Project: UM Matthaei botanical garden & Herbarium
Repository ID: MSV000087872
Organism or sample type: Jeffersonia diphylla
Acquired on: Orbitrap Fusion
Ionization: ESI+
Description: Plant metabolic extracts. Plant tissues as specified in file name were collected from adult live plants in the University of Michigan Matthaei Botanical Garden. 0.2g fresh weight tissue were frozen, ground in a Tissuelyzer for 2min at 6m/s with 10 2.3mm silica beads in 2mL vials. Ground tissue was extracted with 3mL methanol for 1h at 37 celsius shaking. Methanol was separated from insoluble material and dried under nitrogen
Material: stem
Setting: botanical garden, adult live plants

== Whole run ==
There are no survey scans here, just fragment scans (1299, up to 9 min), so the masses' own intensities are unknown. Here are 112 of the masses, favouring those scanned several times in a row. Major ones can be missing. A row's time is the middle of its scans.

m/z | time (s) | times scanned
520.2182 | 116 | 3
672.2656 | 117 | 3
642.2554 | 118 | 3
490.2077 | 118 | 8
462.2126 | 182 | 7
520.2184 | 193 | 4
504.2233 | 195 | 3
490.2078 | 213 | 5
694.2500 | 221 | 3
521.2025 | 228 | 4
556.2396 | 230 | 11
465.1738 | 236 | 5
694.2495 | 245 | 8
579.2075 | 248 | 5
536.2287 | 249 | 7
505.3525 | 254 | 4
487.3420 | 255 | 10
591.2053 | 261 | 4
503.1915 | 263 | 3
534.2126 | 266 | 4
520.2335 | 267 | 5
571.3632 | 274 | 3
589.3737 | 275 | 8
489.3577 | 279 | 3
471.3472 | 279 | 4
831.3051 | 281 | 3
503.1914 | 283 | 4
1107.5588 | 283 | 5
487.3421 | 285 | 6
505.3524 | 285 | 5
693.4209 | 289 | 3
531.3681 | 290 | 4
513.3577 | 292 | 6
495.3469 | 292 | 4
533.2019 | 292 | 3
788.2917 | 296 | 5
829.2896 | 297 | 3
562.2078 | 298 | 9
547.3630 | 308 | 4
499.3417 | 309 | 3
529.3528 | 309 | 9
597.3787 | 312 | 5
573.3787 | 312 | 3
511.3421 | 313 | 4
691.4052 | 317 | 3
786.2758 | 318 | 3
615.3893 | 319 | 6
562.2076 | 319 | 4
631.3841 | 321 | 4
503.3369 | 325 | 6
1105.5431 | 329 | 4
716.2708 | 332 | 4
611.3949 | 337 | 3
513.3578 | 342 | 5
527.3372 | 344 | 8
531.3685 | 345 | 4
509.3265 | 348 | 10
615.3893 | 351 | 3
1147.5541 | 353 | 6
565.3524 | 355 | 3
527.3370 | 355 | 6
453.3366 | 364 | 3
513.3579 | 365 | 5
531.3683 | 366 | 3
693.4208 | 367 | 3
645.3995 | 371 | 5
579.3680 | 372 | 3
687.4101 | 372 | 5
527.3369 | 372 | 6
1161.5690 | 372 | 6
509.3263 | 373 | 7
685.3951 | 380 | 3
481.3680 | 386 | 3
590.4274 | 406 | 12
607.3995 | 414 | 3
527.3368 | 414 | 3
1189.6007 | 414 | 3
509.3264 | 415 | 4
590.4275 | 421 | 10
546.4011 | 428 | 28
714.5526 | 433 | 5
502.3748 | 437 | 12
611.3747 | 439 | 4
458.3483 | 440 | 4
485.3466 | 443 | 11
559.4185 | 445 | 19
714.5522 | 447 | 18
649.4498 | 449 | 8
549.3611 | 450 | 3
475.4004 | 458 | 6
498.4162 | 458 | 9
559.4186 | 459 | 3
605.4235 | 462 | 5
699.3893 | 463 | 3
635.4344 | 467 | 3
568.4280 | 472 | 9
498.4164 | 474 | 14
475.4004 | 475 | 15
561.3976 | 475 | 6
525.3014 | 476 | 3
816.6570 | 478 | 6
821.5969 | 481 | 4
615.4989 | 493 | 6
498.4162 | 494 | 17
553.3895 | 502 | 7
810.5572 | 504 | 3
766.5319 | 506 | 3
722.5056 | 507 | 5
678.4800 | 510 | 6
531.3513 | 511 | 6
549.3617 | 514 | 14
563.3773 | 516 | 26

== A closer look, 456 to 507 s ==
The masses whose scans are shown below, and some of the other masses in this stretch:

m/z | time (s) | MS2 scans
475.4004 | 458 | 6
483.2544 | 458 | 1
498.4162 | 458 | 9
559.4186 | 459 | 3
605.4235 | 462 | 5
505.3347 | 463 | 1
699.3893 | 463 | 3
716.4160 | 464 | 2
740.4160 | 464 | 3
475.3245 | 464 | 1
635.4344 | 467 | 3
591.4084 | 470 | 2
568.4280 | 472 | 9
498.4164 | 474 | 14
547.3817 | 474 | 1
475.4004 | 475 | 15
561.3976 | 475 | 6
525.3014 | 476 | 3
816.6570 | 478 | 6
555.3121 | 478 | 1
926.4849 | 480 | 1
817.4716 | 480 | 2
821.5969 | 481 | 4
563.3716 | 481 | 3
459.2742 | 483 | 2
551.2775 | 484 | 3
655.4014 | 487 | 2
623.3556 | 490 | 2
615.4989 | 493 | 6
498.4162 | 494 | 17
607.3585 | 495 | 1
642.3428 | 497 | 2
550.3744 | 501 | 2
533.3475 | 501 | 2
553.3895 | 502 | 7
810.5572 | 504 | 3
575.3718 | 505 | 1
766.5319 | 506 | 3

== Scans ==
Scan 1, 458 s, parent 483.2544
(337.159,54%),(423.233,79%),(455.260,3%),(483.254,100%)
Tentative formulas, best first: C20H39N2O11+ 0.36; C32H35O4+ 0.20. Precursor loses C2H4O2 to 423.233.

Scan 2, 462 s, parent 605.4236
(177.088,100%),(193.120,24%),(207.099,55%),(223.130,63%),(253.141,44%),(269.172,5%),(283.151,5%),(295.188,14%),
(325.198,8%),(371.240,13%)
[M+Na]+ of C30H62O10; probably Polidocanol, CCCCCCCCCCCCOCCOCCOCCOCCOCCOCCOCCOCCOCCO or a near isomer. This ion alone may not settle the call. (p = 0.71).
Peak assignments: 371.240 C18H36NaO6+; 269.172 C13H26NaO4+

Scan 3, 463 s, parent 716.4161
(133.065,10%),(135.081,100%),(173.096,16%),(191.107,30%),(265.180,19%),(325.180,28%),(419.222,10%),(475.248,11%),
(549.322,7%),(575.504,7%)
Tentatively CCCCOCC(O)COc1ccc(C(C)(C)c2ccc(OCC(O)COc3ccc(C(C)(C)c4ccc(OCC5CO5)cc4)cc3)cc2)cc1 or a related isomer (C43H54O8, [M+NH4]+). (p = 0.51). Class: Benzene and substituted derivatives.
Chance of each structure for C43H54O8 [M+NH4]+: CCCCOCC(O)COc1ccc(C(C)(C)c2ccc(OCC(O)COc3ccc(C(C)(C)c4ccc(OCC5CO5)cc4)cc3)cc2)cc1 0.37; CC(C)COCC(O)COc1ccc(C(C)(C)c2ccc(OCC(O)COc3ccc(C(C)(C)c4ccc(OCC5CO5)cc4)cc3)cc2)cc1 0.15; not listed 0.48
Peak assignments: 549.322 C34H45O6+; 475.248 C30H35O5+; 419.222 C27H31O4+; 325.180 C21H25O3+; 265.180 C16H25O3+; 191.107 C12H15O2+; 173.096 C12H13O+; 135.081 C9H11O+; 133.065 C9H9O+

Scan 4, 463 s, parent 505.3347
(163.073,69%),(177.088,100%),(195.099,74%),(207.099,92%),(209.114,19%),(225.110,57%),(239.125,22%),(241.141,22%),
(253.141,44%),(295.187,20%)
Best ion formula, uncertain: C22H45N6O7+. (p = 0.56).
Peak assignments: 295.187 C12H27N2O6+; 241.141 C9H17N6O2+; 225.110 C8H13N6O2+; 207.099 C8H11N6O+; 195.099 C7H11N6O+; 177.088 C7H9N6+; 163.073 C6H7N6+

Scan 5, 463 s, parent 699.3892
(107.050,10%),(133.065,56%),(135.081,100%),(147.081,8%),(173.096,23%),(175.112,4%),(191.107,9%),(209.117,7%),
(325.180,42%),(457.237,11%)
Appears at about the same time as scan 3, and together they fit one molecule, C43H54O8, as [M+NH4]+ there and [M+H]+ here. Tentatively CCCCOCC(O)COc1ccc(C(C)(C)c2ccc(OCC(O)COc3ccc(C(C)(C)c4ccc(OCC5CO5)cc4)cc3)cc2)cc1 or a related isomer (C43H54O8, [M+H]+). (p = 0.52). Class: Benzene and substituted derivatives.
Chance of each structure for C43H54O8 [M+H]+: CCCCOCC(O)COc1ccc(C(C)(C)c2ccc(OCC(O)COc3ccc(C(C)(C)c4ccc(OCC5CO5)cc4)cc3)cc2)cc1 0.40; CC(C)COCC(O)COc1ccc(C(C)(C)c2ccc(OCC(O)COc3ccc(C(C)(C)c4ccc(OCC5CO5)cc4)cc3)cc2)cc1 0.12; not listed 0.48
Peak assignments: 457.237 C30H33O4+; 325.180 C21H25O3+; 209.117 C12H17O3+; 191.107 C12H15O2+; 175.112 C12H15O+; 173.096 C12H13O+; 147.081 C10H11O+; 135.081 C9H11O+; 133.065 C9H9O+; 107.050 C7H7O+

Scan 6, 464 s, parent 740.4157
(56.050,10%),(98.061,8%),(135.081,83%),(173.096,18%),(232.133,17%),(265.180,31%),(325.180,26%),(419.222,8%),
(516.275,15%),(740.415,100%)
Best ion formula, uncertain: C45H58NO8+. (p = 0.59).
Peak assignments: 740.415 C45H58NO8+ precursor; 516.275 C32H38NO5+; 419.222 C27H31O4+; 325.180 C21H25O3+; 265.180 C16H25O3+; 232.133 C14H18NO2+; 173.096 C12H13O+; 135.081 C9H11O+; 98.061 C5H8NO+; 56.050 C3H6N+

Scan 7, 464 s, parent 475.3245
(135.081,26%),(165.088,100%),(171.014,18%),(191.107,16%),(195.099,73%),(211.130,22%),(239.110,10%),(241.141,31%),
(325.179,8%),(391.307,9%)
Tentative formulas, best first: C23H48NaO8+ 0.14. Small ions: 135.081 C9H11O+.

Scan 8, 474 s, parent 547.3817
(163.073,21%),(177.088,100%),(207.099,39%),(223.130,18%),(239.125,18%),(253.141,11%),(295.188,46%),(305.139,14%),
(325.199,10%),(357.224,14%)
Not annotated.

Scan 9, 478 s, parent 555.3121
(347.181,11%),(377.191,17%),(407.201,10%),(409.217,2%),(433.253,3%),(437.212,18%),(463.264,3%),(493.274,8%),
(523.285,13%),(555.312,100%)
Tentative formulas, best first: C36H43O5+ 0.25. Precursor loses CH4O to 523.285.

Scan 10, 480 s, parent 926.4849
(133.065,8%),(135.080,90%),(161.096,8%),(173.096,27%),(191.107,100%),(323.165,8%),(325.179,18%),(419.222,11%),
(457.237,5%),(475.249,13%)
Tentatively CC(C)(c1ccc(OCC(O)COc2ccc(C(C)(C)c3ccc(OCC4CO4)cc3)cc2)cc1)c1ccc(OCC(O)COc2ccc(C(C)(C)c3ccc(OCC4CO4)cc3)cc2)cc1 (C57H64O10, [M+NH4]+). (p = 0.63). Class: Benzene and substituted derivatives.
Chance of each structure for C57H64O10 [M+NH4]+: CC(C)(c1ccc(OCC(O)COc2ccc(C(C)(C)c3ccc(OCC4CO4)cc3)cc2)cc1)c1ccc(OCC(O)COc2ccc(C(C)(C)c3ccc(OCC4CO4)cc3)cc2)cc1 0.63; not listed 0.37
Peak assignments: 475.249 C30H35O5+; 457.237 C30H33O4+; 419.222 C27H31O4+; 325.179 C21H25O3+; 323.165 C21H23O3+; 191.107 C12H15O2+; 173.096 C12H13O+; 161.096 C11H13O+; 135.080 C9H11O+; 133.065 C9H9O+

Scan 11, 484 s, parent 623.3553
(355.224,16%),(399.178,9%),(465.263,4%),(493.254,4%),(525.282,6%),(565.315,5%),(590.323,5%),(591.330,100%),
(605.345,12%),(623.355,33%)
Best ion formula, uncertain: C35H52NaO8+. (p = 0.51).
Peak assignments: 623.355 C35H52NaO8+ precursor; 605.345 C35H50NaO7+; 591.330 C34H48NaO7+; 525.282 C29H42NaO7+; 399.178 C21H28NaO6+; 355.224 C21H32NaO3+

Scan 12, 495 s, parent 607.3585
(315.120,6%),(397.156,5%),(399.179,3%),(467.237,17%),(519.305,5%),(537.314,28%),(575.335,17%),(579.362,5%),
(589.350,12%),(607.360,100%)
Precursor loses H2O to 589.350, CO to 579.362, CH4O to 575.335.

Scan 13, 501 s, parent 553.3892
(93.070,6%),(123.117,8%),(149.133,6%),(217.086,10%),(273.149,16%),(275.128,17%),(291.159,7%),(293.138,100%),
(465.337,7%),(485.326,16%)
C35H53O5+; most likely C35H52O5 as [M+H]+. No structure assigned. (p = 0.91). Class: Prenol lipids.
Chance of each structure for C35H52O5 [M+H]+: CC(C)=CCCC1(C)C(CC=C(C)C)CC2(CC=C(C)C)C(=O)C(C(=O)C(C)C)=C3OC(C(C)(C)O)CC31C2=O 0.10; 8-Hydroxyhyperforin 8,1-hemiacetal, CC(C)=CCCC1(C)C(CC=C(C)C)CC2(CC=C(C)C)C(=O)C3(CC=C(C)C)OC2(O)C1(C(=O)C(C)C)C3=O 0.06; CC(C)=CCCC1(C)C(CC=C(C)C)CC2(CC=C(C)C)C(=O)C3=C(OC(C)(C)C(O)C3)C1(C(=O)C(C)C)C2=O 0.05; CC(C)=CCCC1(C)C(CC=C(C)C)CC2(CC=C(C)C)C(=O)C1(C(=O)C(C)C)C(=O)C1=C2OC(C(C)(C)O)C1 0.05; furohyperforin, CC(C)=CCCC1(C)C(CC=C(C)C)CC23CC(C(C)(C)O)OC2=C(CC=C(C)C)C(=O)C1(C(=O)C(C)C)C3=O 0.05; not listed 0.69
Peak assignments: 485.326 C30H45O5+; 465.337 C31H45O3+; 293.138 C16H21O5+; 291.159 C17H23O4+; 275.128 C16H19O4+; 273.149 C17H21O3+; 217.086 C13H13O3+; 123.117 C9H15+; 93.070 C7H9+

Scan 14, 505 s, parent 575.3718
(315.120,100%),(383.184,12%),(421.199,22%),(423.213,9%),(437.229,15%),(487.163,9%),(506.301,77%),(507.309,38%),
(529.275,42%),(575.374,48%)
Appears at about the same time as scan 13, and together they fit one molecule, C35H52O5, as [M+H]+ there and [M+Na]+ here. Tentatively CC(C)=CCCC1(C)C(CC=C(C)C)CC2(CC=C(C)C)C(=O)C1(C(=O)C(C)C)C(=O)C1=C2OC(C(C)(C)O)C1 or a related isomer (C35H52O5, [M+Na]+). (p = 0.51). Class: Prenol lipids. This ion alone may not settle the call.
Peak assignments: 575.374 C35H52NaO5+ precursor; 507.309 C30H44NaO5+; 506.301 C30H43NaO5+•; 437.229 C25H34NaO5+; 423.213 C24H32NaO5+; 421.199 C24H30NaO5+; 315.120 C16H20NaO5+

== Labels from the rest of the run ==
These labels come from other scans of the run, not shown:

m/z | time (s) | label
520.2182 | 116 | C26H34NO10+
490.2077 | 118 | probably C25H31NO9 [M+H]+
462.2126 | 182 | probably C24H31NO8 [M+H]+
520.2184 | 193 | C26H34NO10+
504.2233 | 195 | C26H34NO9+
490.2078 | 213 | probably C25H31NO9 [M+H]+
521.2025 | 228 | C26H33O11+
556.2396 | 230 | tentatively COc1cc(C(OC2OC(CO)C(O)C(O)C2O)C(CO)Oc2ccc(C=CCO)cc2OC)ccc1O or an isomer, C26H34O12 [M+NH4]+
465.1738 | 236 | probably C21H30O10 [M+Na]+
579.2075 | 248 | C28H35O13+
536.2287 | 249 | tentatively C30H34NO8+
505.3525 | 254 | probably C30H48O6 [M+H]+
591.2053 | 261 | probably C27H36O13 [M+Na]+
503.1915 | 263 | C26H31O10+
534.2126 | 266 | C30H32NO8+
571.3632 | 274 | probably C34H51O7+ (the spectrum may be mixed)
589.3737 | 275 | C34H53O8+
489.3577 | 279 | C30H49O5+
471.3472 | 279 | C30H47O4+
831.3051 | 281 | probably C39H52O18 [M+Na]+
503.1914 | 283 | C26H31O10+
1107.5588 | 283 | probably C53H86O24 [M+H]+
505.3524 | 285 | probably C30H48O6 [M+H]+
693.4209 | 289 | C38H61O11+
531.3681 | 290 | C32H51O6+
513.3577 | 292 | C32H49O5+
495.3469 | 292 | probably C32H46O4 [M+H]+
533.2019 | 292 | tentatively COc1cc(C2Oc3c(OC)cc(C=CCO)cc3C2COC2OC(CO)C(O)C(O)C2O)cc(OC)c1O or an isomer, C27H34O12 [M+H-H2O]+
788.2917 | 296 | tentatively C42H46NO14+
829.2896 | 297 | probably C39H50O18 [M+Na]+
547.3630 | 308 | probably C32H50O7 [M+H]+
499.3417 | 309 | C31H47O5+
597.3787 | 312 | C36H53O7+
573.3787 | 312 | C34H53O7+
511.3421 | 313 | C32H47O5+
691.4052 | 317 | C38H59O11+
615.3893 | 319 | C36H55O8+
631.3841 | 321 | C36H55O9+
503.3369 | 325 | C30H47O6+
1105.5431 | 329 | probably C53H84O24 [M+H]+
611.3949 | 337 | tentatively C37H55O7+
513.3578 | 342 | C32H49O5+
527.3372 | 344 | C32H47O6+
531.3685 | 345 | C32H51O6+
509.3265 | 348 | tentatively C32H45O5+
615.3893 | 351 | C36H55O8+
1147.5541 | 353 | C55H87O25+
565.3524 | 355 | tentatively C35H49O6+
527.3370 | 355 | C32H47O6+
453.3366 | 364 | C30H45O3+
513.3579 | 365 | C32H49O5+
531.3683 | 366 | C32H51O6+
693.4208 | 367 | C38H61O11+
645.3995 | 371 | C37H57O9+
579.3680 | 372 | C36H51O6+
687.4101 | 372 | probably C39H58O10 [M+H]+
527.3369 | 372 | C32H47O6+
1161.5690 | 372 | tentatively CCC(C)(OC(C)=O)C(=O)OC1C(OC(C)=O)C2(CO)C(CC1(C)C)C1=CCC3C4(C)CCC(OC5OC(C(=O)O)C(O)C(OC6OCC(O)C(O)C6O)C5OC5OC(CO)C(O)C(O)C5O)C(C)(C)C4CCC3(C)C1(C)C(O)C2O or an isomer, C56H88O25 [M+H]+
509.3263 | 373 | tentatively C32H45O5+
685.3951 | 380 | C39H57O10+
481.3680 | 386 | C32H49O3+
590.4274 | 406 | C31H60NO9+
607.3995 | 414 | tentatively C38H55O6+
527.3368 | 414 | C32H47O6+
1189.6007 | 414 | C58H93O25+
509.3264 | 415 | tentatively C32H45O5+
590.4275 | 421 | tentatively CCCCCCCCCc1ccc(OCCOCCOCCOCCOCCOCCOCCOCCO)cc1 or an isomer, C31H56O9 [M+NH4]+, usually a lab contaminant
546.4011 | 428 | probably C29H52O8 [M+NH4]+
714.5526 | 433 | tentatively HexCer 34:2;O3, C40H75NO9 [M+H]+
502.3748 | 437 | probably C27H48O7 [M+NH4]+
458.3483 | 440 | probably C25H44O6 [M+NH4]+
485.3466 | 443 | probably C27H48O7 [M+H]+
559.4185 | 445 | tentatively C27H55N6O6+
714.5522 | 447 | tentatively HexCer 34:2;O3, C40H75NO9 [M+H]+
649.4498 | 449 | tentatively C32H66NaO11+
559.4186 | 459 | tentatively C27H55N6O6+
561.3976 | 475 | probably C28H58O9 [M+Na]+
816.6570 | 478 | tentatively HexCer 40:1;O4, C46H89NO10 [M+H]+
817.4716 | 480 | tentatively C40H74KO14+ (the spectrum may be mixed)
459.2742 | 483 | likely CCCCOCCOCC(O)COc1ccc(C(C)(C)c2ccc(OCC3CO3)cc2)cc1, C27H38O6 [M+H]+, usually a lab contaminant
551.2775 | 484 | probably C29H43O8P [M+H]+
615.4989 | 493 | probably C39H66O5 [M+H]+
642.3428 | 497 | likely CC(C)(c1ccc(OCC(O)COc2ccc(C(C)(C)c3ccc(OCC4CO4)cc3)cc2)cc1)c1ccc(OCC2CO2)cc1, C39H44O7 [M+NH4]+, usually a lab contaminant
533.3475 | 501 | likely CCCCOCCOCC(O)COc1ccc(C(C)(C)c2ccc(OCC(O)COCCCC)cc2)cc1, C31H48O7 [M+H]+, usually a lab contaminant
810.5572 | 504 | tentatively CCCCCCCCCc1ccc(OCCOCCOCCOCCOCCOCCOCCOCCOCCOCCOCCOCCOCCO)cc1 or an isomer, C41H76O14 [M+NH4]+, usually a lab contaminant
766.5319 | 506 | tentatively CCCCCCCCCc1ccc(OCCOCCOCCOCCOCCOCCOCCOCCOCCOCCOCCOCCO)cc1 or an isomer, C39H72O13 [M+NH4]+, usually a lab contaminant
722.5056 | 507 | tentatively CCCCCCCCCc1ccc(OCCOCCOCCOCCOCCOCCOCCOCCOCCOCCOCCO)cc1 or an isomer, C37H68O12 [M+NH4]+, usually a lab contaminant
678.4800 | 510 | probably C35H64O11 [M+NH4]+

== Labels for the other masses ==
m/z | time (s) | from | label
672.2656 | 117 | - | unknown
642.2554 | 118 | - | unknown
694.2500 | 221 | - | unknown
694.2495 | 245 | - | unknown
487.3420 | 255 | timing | probably [M+H-H2O]+ of the molecule that gives 505.3525 (C30H48O6)
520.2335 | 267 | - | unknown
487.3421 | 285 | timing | probably [M+H-H2O]+ of the molecule that gives 505.3524 (C30H48O6)
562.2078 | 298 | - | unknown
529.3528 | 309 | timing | probably [M+H-H2O]+ of the molecule that gives 547.3630 (C32H50O7)
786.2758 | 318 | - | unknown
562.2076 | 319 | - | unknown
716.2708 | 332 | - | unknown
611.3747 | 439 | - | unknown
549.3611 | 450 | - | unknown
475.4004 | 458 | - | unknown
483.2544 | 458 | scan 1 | unknown
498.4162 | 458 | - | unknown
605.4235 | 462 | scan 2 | likely Polidocanol or an isomer, C30H62O10 [M+Na]+, usually a lab contaminant
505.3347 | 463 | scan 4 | tentatively C22H45N6O7+
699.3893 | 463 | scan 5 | tentatively CCCCOCC(O)COc1ccc(C(C)(C)c2ccc(OCC(O)COc3ccc(C(C)(C)c4ccc(OCC5CO5)cc4)cc3)cc2)cc1 or an isomer, C43H54O8 [M+H]+
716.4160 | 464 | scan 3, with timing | probably [M+NH4]+ of the molecule that gives 699.3893 (C43H54O8)
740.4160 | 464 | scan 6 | tentatively C45H58NO8+
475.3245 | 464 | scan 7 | unknown
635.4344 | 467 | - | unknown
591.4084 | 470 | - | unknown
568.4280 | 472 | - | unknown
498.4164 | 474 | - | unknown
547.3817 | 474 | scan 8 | unknown
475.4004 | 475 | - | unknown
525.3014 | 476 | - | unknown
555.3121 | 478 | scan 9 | unknown
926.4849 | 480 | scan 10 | tentatively CC(C)(c1ccc(OCC(O)COc2ccc(C(C)(C)c3ccc(OCC4CO4)cc3)cc2)cc1)c1ccc(OCC(O)COc2ccc(C(C)(C)c3ccc(OCC4CO4)cc3)cc2)cc1, C57H64O10 [M+NH4]+, usually a lab contaminant
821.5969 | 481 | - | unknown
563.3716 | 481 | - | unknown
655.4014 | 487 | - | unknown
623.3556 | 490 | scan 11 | tentatively C35H52NaO8+
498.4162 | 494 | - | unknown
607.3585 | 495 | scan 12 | unknown
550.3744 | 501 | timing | probably [M+NH4]+ of the molecule that gives 533.3475 (C31H48O7), usually a lab contaminant
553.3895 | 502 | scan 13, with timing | probably [M+H]+ of the molecule that gives 575.3718 (C35H52O5)
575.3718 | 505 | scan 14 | tentatively CC(C)=CCCC1(C)C(CC=C(C)C)CC2(CC=C(C)C)C(=O)C1(C(=O)C(C)C)C(=O)C1=C2OC(C(C)(C)O)C1 or an isomer, C35H52O5 [M+Na]+
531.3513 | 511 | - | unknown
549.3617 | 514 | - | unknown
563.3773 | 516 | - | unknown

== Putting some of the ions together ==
- At 254 s, 2 masses probably come from one molecule, C30H48O6: 505.3525 [M+H]+ and 487.3420 [M+H-H2O]+.
- At 285 s, 2 masses probably come from one molecule, C30H48O6: 505.3524 [M+H]+ and 487.3421 [M+H-H2O]+.
- At 308 s, 2 masses probably come from one molecule, C32H50O7: 547.3630 [M+H]+ and 529.3528 [M+H-H2O]+.
- At 463 s, 2 masses probably come from one molecule, tentatively CCCCOCC(O)COc1ccc(C(C)(C)c2ccc(OCC(O)COc3ccc(C(C)(C)c4ccc(OCC5CO5)cc4)cc3)cc2)cc1 or an isomer (C43H54O8): 699.3893 [M+H]+ and 716.4160 [M+NH4]+.
- At 501 s, 2 masses probably come from one molecule, likely CCCCOCCOCC(O)COc1ccc(C(C)(C)c2ccc(OCC(O)COCCCC)cc2)cc1 (C31H48O7), usually a lab contaminant: 533.3475 [M+H]+ and 550.3744 [M+NH4]+.
- At 505 s, 2 masses probably come from one molecule, tentatively CC(C)=CCCC1(C)C(CC=C(C)C)CC2(CC=C(C)C)C(=O)C1(C(=O)C(C)C)C(=O)C1=C2OC(C(C)(C)O)C1 or an isomer (C35H52O5): 575.3718 [M+Na]+ and 553.3895 [M+H]+.